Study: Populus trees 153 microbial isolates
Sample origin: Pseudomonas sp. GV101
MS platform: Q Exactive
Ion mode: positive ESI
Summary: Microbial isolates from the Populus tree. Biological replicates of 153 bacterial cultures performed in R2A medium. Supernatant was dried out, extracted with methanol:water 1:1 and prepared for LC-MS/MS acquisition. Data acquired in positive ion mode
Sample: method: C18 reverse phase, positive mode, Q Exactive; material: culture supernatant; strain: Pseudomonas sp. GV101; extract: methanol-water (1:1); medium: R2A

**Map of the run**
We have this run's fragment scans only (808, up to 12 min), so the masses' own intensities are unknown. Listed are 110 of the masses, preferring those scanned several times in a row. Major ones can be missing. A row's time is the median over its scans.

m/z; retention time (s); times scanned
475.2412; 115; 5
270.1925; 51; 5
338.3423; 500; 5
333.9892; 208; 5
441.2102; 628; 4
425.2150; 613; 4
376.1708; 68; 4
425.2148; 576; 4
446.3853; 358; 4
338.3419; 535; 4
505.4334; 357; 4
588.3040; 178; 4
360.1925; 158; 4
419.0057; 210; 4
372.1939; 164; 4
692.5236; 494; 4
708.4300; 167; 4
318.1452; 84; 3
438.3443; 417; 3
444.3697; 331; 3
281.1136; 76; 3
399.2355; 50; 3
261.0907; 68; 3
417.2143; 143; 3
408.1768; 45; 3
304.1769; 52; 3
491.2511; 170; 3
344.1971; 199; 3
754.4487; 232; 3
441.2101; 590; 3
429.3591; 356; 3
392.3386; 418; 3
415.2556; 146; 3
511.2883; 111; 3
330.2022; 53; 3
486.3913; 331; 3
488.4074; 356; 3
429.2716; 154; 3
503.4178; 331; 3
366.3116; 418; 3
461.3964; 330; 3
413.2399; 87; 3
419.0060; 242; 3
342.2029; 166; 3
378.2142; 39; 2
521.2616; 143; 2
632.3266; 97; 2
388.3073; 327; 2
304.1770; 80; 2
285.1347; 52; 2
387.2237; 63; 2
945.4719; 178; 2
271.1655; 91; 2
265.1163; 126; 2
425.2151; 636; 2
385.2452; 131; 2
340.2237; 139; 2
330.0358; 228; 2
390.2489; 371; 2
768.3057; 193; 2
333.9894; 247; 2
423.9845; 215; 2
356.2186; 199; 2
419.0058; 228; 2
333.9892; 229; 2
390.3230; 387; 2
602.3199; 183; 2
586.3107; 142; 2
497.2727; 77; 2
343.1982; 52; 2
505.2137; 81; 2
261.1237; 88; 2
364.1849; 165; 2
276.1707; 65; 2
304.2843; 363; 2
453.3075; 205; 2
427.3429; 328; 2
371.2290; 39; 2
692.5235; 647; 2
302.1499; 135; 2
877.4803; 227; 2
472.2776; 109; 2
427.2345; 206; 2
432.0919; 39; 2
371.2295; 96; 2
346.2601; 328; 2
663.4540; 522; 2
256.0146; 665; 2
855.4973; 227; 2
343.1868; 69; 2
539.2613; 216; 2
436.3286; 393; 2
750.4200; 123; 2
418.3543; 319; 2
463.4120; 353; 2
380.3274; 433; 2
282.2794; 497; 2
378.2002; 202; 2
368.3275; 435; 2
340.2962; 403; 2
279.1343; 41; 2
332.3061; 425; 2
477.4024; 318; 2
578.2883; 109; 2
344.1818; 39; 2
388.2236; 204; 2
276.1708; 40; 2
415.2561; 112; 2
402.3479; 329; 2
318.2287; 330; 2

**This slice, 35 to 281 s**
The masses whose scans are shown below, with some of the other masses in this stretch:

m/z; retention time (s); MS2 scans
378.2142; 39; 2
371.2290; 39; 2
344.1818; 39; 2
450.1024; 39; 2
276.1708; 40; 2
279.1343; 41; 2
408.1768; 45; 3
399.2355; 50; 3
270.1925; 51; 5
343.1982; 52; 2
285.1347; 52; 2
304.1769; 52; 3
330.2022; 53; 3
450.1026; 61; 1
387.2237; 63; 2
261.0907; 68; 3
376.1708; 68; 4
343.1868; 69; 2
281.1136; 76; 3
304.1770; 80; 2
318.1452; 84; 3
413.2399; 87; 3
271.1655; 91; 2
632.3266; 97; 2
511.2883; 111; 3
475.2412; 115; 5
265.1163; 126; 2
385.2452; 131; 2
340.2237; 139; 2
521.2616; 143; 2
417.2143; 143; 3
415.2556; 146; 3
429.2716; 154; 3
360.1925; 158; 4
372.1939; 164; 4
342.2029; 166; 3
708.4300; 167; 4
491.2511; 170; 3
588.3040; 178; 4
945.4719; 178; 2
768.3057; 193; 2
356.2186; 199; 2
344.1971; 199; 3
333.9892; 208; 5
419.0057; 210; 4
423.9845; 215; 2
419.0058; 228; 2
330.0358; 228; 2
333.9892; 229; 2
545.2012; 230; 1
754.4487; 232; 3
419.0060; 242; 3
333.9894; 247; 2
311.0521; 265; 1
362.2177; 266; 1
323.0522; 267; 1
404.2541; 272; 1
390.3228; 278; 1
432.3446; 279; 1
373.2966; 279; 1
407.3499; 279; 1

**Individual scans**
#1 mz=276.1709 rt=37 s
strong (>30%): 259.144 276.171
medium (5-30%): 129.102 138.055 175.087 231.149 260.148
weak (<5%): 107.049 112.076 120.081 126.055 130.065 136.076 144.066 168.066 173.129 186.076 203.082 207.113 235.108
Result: Ion C15H22N3O2+, likely [M+H]+ of C15H21N3O2; structure open. Confidence 0.72. Likely class: Carboxylic acids and derivatives.
Fragment ions: 120.081 C8H10N+; 129.102 C6H13N2O+; 138.055 C7H8NO2+; 175.087 C10H11N2O+; 203.082 C11H11N2O2+ loss of C4H11N; 231.149 C14H19N2O+ loss of CH3NO; 259.144 C15H19N2O2+ loss of NH3; 276.171 C15H22N3O2+ (precursor)
Structure candidates for C15H21N3O2 [M+H]+, most likely first: 3-(4-aminobutyl)-6-benzylpiperazine-2,5-dione, NCCCCC1NC(=O)C(Cc2ccccc2)NC1=O, p=39%; something else, p=61%

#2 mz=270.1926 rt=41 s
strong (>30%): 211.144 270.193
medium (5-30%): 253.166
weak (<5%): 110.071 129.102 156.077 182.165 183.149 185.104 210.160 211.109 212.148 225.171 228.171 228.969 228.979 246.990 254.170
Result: Ion C12H24N5O2+, likely [M+H]+ of C12H23N5O2; structure open. Confidence 0.98. Likely class: Carboxylic acids and derivatives.
Fragment ions: 183.149 C10H19N2O+ loss of C2H5N3O; 210.160 C11H20N3O+ loss of CH4N2O; 211.144 C11H19N2O2+ loss of CH5N3; 253.166 C12H21N4O2+ loss of NH3; 270.193 C12H24N5O2+ (precursor)
Structure candidates for C12H23N5O2 [M+H]+, most likely first: cyclo(L-Leu-Arg), CC(C)CC1NC(=O)C(CCCNC(=N)N)NC1=O, p=42%; CCC(C)C1NC(=O)C(CCCNC(=N)N)NC1=O (in silico), p=4%; something else, p=54%

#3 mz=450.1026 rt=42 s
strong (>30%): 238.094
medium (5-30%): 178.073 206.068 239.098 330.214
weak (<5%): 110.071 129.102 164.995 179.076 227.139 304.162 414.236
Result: Ion C14H21N5O10P+, likely [M+H]+ of C14H20N5O10P; structure open. Confidence 0.94. Likely class: Purine nucleotides.
Fragment ions: 178.073 C7H8N5O+; 206.068 C8H8N5O2+; 238.094 C9H12N5O3+

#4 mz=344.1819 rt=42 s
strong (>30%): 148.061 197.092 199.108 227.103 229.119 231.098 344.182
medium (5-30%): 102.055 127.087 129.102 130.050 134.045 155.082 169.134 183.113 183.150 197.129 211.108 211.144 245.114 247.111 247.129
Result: Ion C15H26N3O6+, likely [M+H]+ of C15H25N3O6; structure open. Confidence 0.98. Likely class: Carboxylic acids and derivatives.
Fragment ions: 102.055 C4H8NO2+; 127.087 C6H11N2O+; 129.102 C6H13N2O+; 130.050 C5H8NO3+; 134.045 C4H8NO4+; 148.061 C5H10NO4+; 155.082 C7H11N2O2+; 169.134 C9H17N2O+; 183.113 C9H15N2O2+; 183.150 C10H19N2O+; 197.092 C9H13N2O3+; 197.129 C10H17N2O2+; 199.108 C9H15N2O3+; 211.108 C10H15N2O3+; 211.144 C11H19N2O2+; 227.103 C10H15N2O4+; 229.119 C10H17N2O4+; 231.098 C9H15N2O5+; 245.114 C10H17N2O5+ loss of C5H9NO; 247.129 C10H19N2O5+ loss of C5H7NO; 344.182 C15H26N3O6+ (precursor)
Structure candidates for C15H25N3O6 [M+H]+, most likely first: Pro-Glu-Val, CC(C)C(NC(=O)C(CCC(=O)O)NC(=O)C1CCCN1)C(=O)O, p=43%; something else, p=57%

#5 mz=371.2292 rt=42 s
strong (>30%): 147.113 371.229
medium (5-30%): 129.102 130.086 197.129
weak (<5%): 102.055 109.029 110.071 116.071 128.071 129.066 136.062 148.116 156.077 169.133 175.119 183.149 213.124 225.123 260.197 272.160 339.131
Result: Ion C17H31N4O5+, likely [M+H]+ of C17H30N4O5; structure open. Confidence 0.95.
Fragment ions: 109.029 C6H5O2+; 110.071 C5H8N3+; 116.071 C5H10NO2+; 129.066 C5H9N2O2+; 129.102 C6H13N2O+; 130.086 C6H12NO2+; 147.113 C6H15N2O2+; 169.133 C9H17N2O+; 175.119 C6H15N4O2+; 197.129 C10H17N2O2+; 225.123 C11H17N2O3+; 260.197 C12H26N3O3+; 272.160 C12H22N3O4+ loss of C5H9NO; 371.229 C17H31N4O5+ (precursor)
Structure candidates for C17H30N4O5 [M+H]+, most likely first: Pyroglutamylisoleucyllysine, CCC(C)C(NC(=O)C1CCC(=O)N1)C(=O)NC(CCCCN)C(=O)O, p=24%; PyroGlu-Leu-Lys, CC(C)CC(NC(=O)C1CCC(=O)N1)C(=O)NC(CCCCN)C(=O)O, p=18%; something else, p=58%

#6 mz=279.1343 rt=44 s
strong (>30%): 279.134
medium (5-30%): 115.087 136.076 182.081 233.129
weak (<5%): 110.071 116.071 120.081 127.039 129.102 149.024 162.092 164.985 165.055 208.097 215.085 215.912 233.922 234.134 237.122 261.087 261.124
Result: Ion C14H19N2O4+, likely [M+H]+ of C14H18N2O4; structure open. Confidence 0.98. Likely class: Carboxylic acids and derivatives.
Fragment ions: 115.087 C5H11N2O+; 116.071 C5H10NO2+; 120.081 C8H10N+; 127.039 C6H7O3+; 129.102 C6H13N2O+; 136.076 C8H10NO+; 149.024 C8H5O3+; 162.092 C10H12NO+; 165.055 C9H9O3+; 182.081 C9H12NO3+ loss of C5H7NO; 208.097 C11H14NO3+ loss of C3H5NO; 233.129 C13H17N2O2+ loss of CH2O2; 261.124 C14H17N2O3+ loss of H2O; 279.134 C14H19N2O4+ (precursor)
Structure candidates for C14H18N2O4 [M+H]+, most likely first: prolyltyrosine, O=C(O)C(Cc1ccc(O)cc1)NC(=O)C1CCCN1, p=47%; something else, p=53%

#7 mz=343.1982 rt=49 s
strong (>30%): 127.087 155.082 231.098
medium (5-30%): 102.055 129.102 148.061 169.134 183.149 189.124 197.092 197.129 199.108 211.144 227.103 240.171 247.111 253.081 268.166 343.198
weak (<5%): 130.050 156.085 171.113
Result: Ion C15H27N4O5+, likely [M+H]+ of C15H26N4O5; structure open. Confidence 0.98. Likely class: Polypeptides.
Fragment ions: 102.055 C4H8NO2+; 127.087 C6H11N2O+; 129.102 C6H13N2O+; 130.050 C5H8NO3+; 148.061 C5H10NO4+; 155.082 C7H11N2O2+; 169.134 C9H17N2O+; 171.113 C8H15N2O2+; 183.149 C10H19N2O+; 189.124 C8H17N2O3+; 197.092 C9H13N2O3+; 197.129 C10H17N2O2+; 199.108 C9H15N2O3+; 211.144 C11H19N2O2+; 227.103 C10H15N2O4+; 231.098 C9H15N2O5+; 240.171 C12H22N3O2+; 268.166 C13H22N3O3+ loss of C2H5NO2; 343.198 C15H27N4O5+ (precursor)

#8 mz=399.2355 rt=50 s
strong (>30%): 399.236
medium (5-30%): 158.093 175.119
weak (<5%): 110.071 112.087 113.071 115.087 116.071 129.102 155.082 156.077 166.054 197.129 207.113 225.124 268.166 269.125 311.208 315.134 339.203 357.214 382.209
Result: Ion C17H31N6O5+, likely [M+H]+ of C17H30N6O5; structure open. Confidence 0.99.
Fragment ions: 110.071 C5H8N3+; 112.087 C5H10N3+; 113.071 C5H9N2O+; 115.087 C5H11N2O+; 116.071 C5H10NO2+; 129.102 C6H13N2O+; 155.082 C7H11N2O2+; 156.077 C6H10N3O2+; 158.093 C6H12N3O2+; 166.054 C11H6N2+•; 175.119 C6H15N4O2+; 197.129 C10H17N2O2+; 207.113 C11H15N2O2+; 225.124 C11H17N2O3+; 268.166 C13H22N3O3+; 269.125 C11H17N4O4+; 311.208 C15H27N4O3+ loss of C2H4N2O2; 339.203 C16H27N4O4+ loss of CH4N2O; 357.214 C16H29N4O5+ loss of CH2N2; 382.209 C17H28N5O5+ loss of NH3; 399.236 C17H31N6O5+ (precursor)

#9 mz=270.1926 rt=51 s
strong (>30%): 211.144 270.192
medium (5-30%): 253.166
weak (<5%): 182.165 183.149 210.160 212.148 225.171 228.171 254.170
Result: Ion C12H24N5O2+, likely [M+H]+ of C12H23N5O2; structure open. Confidence 0.99. Likely class: Carboxylic acids and derivatives.
Fragment ions: 183.149 C10H19N2O+ loss of C2H5N3O; 210.160 C11H20N3O+ loss of CH4N2O; 211.144 C11H19N2O2+ loss of CH5N3; 253.166 C12H21N4O2+ loss of NH3; 270.192 C12H24N5O2+ (precursor)
Structure candidates for C12H23N5O2 [M+H]+, most likely first: cyclo(L-Leu-Arg), CC(C)CC1NC(=O)C(CCCNC(=N)N)NC1=O, p=43%; CCC(C)C1NC(=O)C(CCCNC(=N)N)NC1=O (in silico), p=4%; something else, p=53%

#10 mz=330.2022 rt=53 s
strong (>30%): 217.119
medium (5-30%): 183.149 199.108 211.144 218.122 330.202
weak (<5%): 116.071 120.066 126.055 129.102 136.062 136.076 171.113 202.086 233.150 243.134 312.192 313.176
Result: Ion C15H28N3O5+, likely [M+H]+ of C15H27N3O5; structure open. Confidence 0.98. Likely class: Carboxylic acids and derivatives.
Fragment ions: 183.149 C10H19N2O+; 199.108 C9H15N2O3+; 211.144 C11H19N2O2+; 217.119 C9H17N2O4+; 330.202 C15H28N3O5+ (precursor)

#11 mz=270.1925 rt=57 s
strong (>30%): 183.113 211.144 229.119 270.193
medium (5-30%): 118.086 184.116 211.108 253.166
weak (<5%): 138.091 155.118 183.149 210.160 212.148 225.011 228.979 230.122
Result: Ion C12H24N5O2+, likely [M+H]+ of C12H23N5O2; structure open. Confidence 0.96. Likely class: Carboxylic acids and derivatives.
Fragment ions: 118.086 C5H12NO2+; 183.113 C9H15N2O2+ loss of C3H9N3; 211.144 C11H19N2O2+ loss of CH5N3; 253.166 C12H21N4O2+ loss of NH3; 270.193 C12H24N5O2+ (precursor)
Structure candidates for C12H23N5O2 [M+H]+, most likely first: cyclo(L-Leu-Arg), CC(C)CC1NC(=O)C(CCCNC(=N)N)NC1=O, p=50%; CCC(C)C1NC(=O)C(CCCNC(=N)N)NC1=O (in silico), p=6%; something else, p=44%

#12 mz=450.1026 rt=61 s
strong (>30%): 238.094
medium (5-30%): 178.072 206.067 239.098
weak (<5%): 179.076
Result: The ion is C14H21N5O10P+. Confidence 0.94. Likely class: Purine nucleotides.
Fragment ions: 178.072 C7H8N5O+; 206.067 C8H8N5O2+; 238.094 C9H12N5O3+

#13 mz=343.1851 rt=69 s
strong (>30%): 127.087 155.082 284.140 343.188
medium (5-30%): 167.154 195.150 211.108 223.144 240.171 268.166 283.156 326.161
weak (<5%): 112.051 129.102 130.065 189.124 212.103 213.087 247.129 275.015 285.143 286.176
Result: Low-mass fragments fit 167.154 C10H19N2+, 155.082 C7H11N2O2+, 130.065 C9H8N+, 127.087 C6H11N2O+, 112.051 C4H6N3O+.

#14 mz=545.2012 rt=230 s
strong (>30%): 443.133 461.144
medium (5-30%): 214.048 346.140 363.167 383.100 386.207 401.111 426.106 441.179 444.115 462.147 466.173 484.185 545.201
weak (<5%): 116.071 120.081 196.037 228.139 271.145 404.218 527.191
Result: Ion C27H28F3N4O5+, likely [M+H]+ of C27H27F3N4O5; structure open. Confidence 0.74.
Fragment ions: 214.048 C10H7F3NO+; 386.207 C21H28N3O4+; 426.106 C22H15F3N3O3+; 441.179 C25H24F3N2O2+; 466.173 C26H23F3N3O2+ loss of CH5NO3; 484.185 C26H25F3N3O3+ loss of CH3NO2; 527.191 C27H26F3N4O4+ loss of H2O; 545.201 C27H28F3N4O5+ (precursor)

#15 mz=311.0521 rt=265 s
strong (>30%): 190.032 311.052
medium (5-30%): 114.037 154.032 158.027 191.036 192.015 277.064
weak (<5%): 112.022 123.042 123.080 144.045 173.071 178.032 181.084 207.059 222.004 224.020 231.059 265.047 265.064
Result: [M+H]+ of C13H14N2O3S2, probably O=C(O)C1CSC(C2CSC(c3ccccc3O)=N2)N1. Confidence 0.75. Likely class: Carboxylic acids and derivatives.
Fragment ions: 114.037 C5H8NS+; 154.032 C7H8NOS+; 158.027 C6H8NO2S+; 173.071 C10H9N2O+; 190.032 C10H8NOS+; 192.015 C6H10NO2S2+; 277.064 C13H13N2O3S+ loss of H2S; 311.052 C13H15N2O3S2+ (precursor)
Structure candidates for C13H14N2O3S2 [M+H]+, most likely first: O=C(O)C1CSC(C2CSC(c3ccccc3O)=N2)N1, p=75%; something else, p=25%

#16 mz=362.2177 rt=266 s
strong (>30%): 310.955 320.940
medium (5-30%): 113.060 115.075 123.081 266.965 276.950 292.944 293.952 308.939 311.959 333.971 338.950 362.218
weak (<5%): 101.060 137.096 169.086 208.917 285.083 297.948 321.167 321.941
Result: Tentative composition C17H32NO7+. A better scan would help confirm this. Much of the strong signal is not assigned to this ion.

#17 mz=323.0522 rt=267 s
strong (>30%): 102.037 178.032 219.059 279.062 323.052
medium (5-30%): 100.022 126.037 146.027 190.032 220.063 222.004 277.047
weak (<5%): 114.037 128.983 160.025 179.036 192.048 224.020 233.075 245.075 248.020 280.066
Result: [M+H]+ of C14H14N2O3S2, probably CN1C(C(=O)O)CSC1c1csc(-c2ccccc2O)n1. Confidence 0.72. Likely class: Carboxylic acids and derivatives.
Fragment ions: 100.022 C4H6NS+; 102.037 C4H8NS+; 126.037 C6H8NS+; 146.027 C5H8NO2S+; 178.032 C9H8NOS+; 190.032 C10H8NOS+; 219.059 C11H11N2OS+; 222.004 C10H8NOS2+; 277.047 C13H13N2OS2+ loss of CH2O2; 279.062 C13H15N2OS2+ loss of CO2; 323.052 C14H15N2O3S2+ (precursor)
Structure candidates for C14H14N2O3S2 [M+H]+, most likely first: CN1C(C(=O)O)CSC1c1csc(-c2ccccc2O)n1, p=72%; something else, p=28%

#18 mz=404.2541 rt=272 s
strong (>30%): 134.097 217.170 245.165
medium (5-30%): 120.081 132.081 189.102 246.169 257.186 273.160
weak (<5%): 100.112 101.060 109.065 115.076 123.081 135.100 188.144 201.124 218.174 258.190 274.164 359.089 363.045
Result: Ion C22H34N3O4+, likely [M+H]+ of C22H33N3O4; structure open. Confidence 0.88. Likely class: Carboxylic acids and derivatives.
Fragment ions: 120.081 C8H10N+; 132.081 C9H10N+; 134.097 C9H12N+; 188.144 C13H18N+; 189.102 C11H13N2O+; 201.124 C9H17N2O3+; 217.170 C14H21N2+; 245.165 C15H21N2O+; 257.186 C13H25N2O3+; 273.160 C16H21N2O2+

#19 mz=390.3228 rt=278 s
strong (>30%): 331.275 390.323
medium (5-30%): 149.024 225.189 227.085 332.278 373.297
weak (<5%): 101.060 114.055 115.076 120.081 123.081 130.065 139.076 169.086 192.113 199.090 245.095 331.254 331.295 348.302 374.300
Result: Tentative composition C22H40N5O+. Confidence 0.79.
Fragment ions: 192.113 C10H14N3O+; 331.275 C21H35N2O+ loss of CH5N3; 373.297 C22H37N4O+ loss of NH3; 390.323 C22H40N5O+ (precursor)

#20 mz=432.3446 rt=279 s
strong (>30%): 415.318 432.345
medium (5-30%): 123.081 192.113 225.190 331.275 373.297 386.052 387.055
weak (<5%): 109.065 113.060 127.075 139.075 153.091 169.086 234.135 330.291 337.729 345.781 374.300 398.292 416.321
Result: Losses from the precursor: NH3 to 415.318. Low-mass fragments fit 127.075 C7H11O2+, 123.081 C8H11O+, 113.060 C6H9O2+, 109.065 C7H9O+.

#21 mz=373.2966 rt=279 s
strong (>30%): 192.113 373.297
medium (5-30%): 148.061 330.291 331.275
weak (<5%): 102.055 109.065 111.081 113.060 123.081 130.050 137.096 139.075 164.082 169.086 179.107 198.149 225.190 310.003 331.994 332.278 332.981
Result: Tentative composition C22H37N4O+. Another ion of the same compound would help confirm this. Confidence 0.77.
Fragment ions: 109.065 C7H9O+; 111.081 C7H11O+; 123.081 C8H11O+; 137.096 C9H13O+; 164.082 C8H10N3O+; 192.113 C10H14N3O+; 330.291 C21H36N3+ loss of HNCO; 331.275 C21H35N2O+ loss of CH2N2; 373.297 C22H37N4O+ (precursor)

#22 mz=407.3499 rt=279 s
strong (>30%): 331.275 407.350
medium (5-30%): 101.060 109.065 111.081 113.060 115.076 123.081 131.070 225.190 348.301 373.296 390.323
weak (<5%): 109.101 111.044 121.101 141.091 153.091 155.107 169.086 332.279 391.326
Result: Tentative composition C22H43N6O+. Another ion of the same compound would help confirm this. Confidence 0.70.
Fragment ions: 109.065 C7H9O+; 109.101 C8H13+; 111.081 C7H11O+; 121.101 C9H13+; 123.081 C8H11O+; 348.301 C21H38N3O+ loss of CH5N3; 390.323 C22H40N5O+ loss of NH3; 407.350 C22H43N6O+ (precursor)

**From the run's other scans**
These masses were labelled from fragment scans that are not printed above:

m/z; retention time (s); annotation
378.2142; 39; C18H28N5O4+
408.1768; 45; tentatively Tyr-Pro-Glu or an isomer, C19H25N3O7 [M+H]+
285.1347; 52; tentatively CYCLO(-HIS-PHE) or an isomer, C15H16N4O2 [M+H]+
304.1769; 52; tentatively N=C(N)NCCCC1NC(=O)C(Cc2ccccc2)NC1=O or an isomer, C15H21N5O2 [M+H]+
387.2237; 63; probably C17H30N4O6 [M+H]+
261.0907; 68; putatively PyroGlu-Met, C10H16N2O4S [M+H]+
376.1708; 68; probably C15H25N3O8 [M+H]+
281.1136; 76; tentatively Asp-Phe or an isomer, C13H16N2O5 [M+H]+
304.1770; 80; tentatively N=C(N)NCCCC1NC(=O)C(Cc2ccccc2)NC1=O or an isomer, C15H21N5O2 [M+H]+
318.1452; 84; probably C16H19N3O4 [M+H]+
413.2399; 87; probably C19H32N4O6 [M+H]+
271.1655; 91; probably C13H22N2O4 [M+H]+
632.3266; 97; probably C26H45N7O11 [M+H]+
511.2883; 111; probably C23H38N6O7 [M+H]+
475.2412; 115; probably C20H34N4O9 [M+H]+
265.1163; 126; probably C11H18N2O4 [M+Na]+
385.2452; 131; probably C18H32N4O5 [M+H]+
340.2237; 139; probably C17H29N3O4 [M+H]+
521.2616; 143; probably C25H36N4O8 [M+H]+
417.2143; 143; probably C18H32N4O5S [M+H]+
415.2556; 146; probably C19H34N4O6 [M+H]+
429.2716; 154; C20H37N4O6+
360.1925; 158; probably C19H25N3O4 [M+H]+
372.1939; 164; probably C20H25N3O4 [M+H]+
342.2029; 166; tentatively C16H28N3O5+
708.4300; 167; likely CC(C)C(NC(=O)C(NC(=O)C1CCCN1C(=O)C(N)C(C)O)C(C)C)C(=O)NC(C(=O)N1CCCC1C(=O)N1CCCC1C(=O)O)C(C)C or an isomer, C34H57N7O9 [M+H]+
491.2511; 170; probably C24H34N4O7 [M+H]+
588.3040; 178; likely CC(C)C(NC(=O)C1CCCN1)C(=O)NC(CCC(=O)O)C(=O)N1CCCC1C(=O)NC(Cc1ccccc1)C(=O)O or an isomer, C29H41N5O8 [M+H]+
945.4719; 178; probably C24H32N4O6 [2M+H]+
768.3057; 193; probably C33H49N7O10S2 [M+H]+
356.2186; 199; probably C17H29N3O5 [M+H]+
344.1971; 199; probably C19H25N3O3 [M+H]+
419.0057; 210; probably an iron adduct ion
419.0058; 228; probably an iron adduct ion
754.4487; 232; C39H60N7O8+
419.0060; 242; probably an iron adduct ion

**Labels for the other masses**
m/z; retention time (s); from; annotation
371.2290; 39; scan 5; probably C17H30N4O5 [M+H]+
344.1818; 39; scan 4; probably C15H25N3O6 [M+H]+
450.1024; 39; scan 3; probably C14H20N5O10P [M+H]+
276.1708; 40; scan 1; probably C15H21N3O2 [M+H]+
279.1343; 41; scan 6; probably C14H18N2O4 [M+H]+
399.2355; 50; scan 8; probably C17H30N6O5 [M+H]+
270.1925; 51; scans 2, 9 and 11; probably C12H23N5O2 [M+H]+
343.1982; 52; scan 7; probably C15H26N4O5 [M+H]+
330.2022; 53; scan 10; probably C15H27N3O5 [M+H]+
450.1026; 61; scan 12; C14H21N5O10P+
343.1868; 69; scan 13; unassigned
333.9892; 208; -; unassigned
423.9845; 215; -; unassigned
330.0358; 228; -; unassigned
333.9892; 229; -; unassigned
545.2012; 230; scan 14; probably C27H27F3N4O5 [M+H]+
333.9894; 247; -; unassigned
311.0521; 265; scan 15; likely O=C(O)C1CSC(C2CSC(c3ccccc3O)=N2)N1, C13H14N2O3S2 [M+H]+
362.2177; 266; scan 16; tentatively C17H32NO7+ (the spectrum may be mixed)
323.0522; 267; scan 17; likely CN1C(C(=O)O)CSC1c1csc(-c2ccccc2O)n1, C14H14N2O3S2 [M+H]+
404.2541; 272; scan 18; probably C22H33N3O4 [M+H]+
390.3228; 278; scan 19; tentatively C22H40N5O+
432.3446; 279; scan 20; unassigned
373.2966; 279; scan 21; tentatively C22H37N4O+
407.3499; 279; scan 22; tentatively C22H43N6O+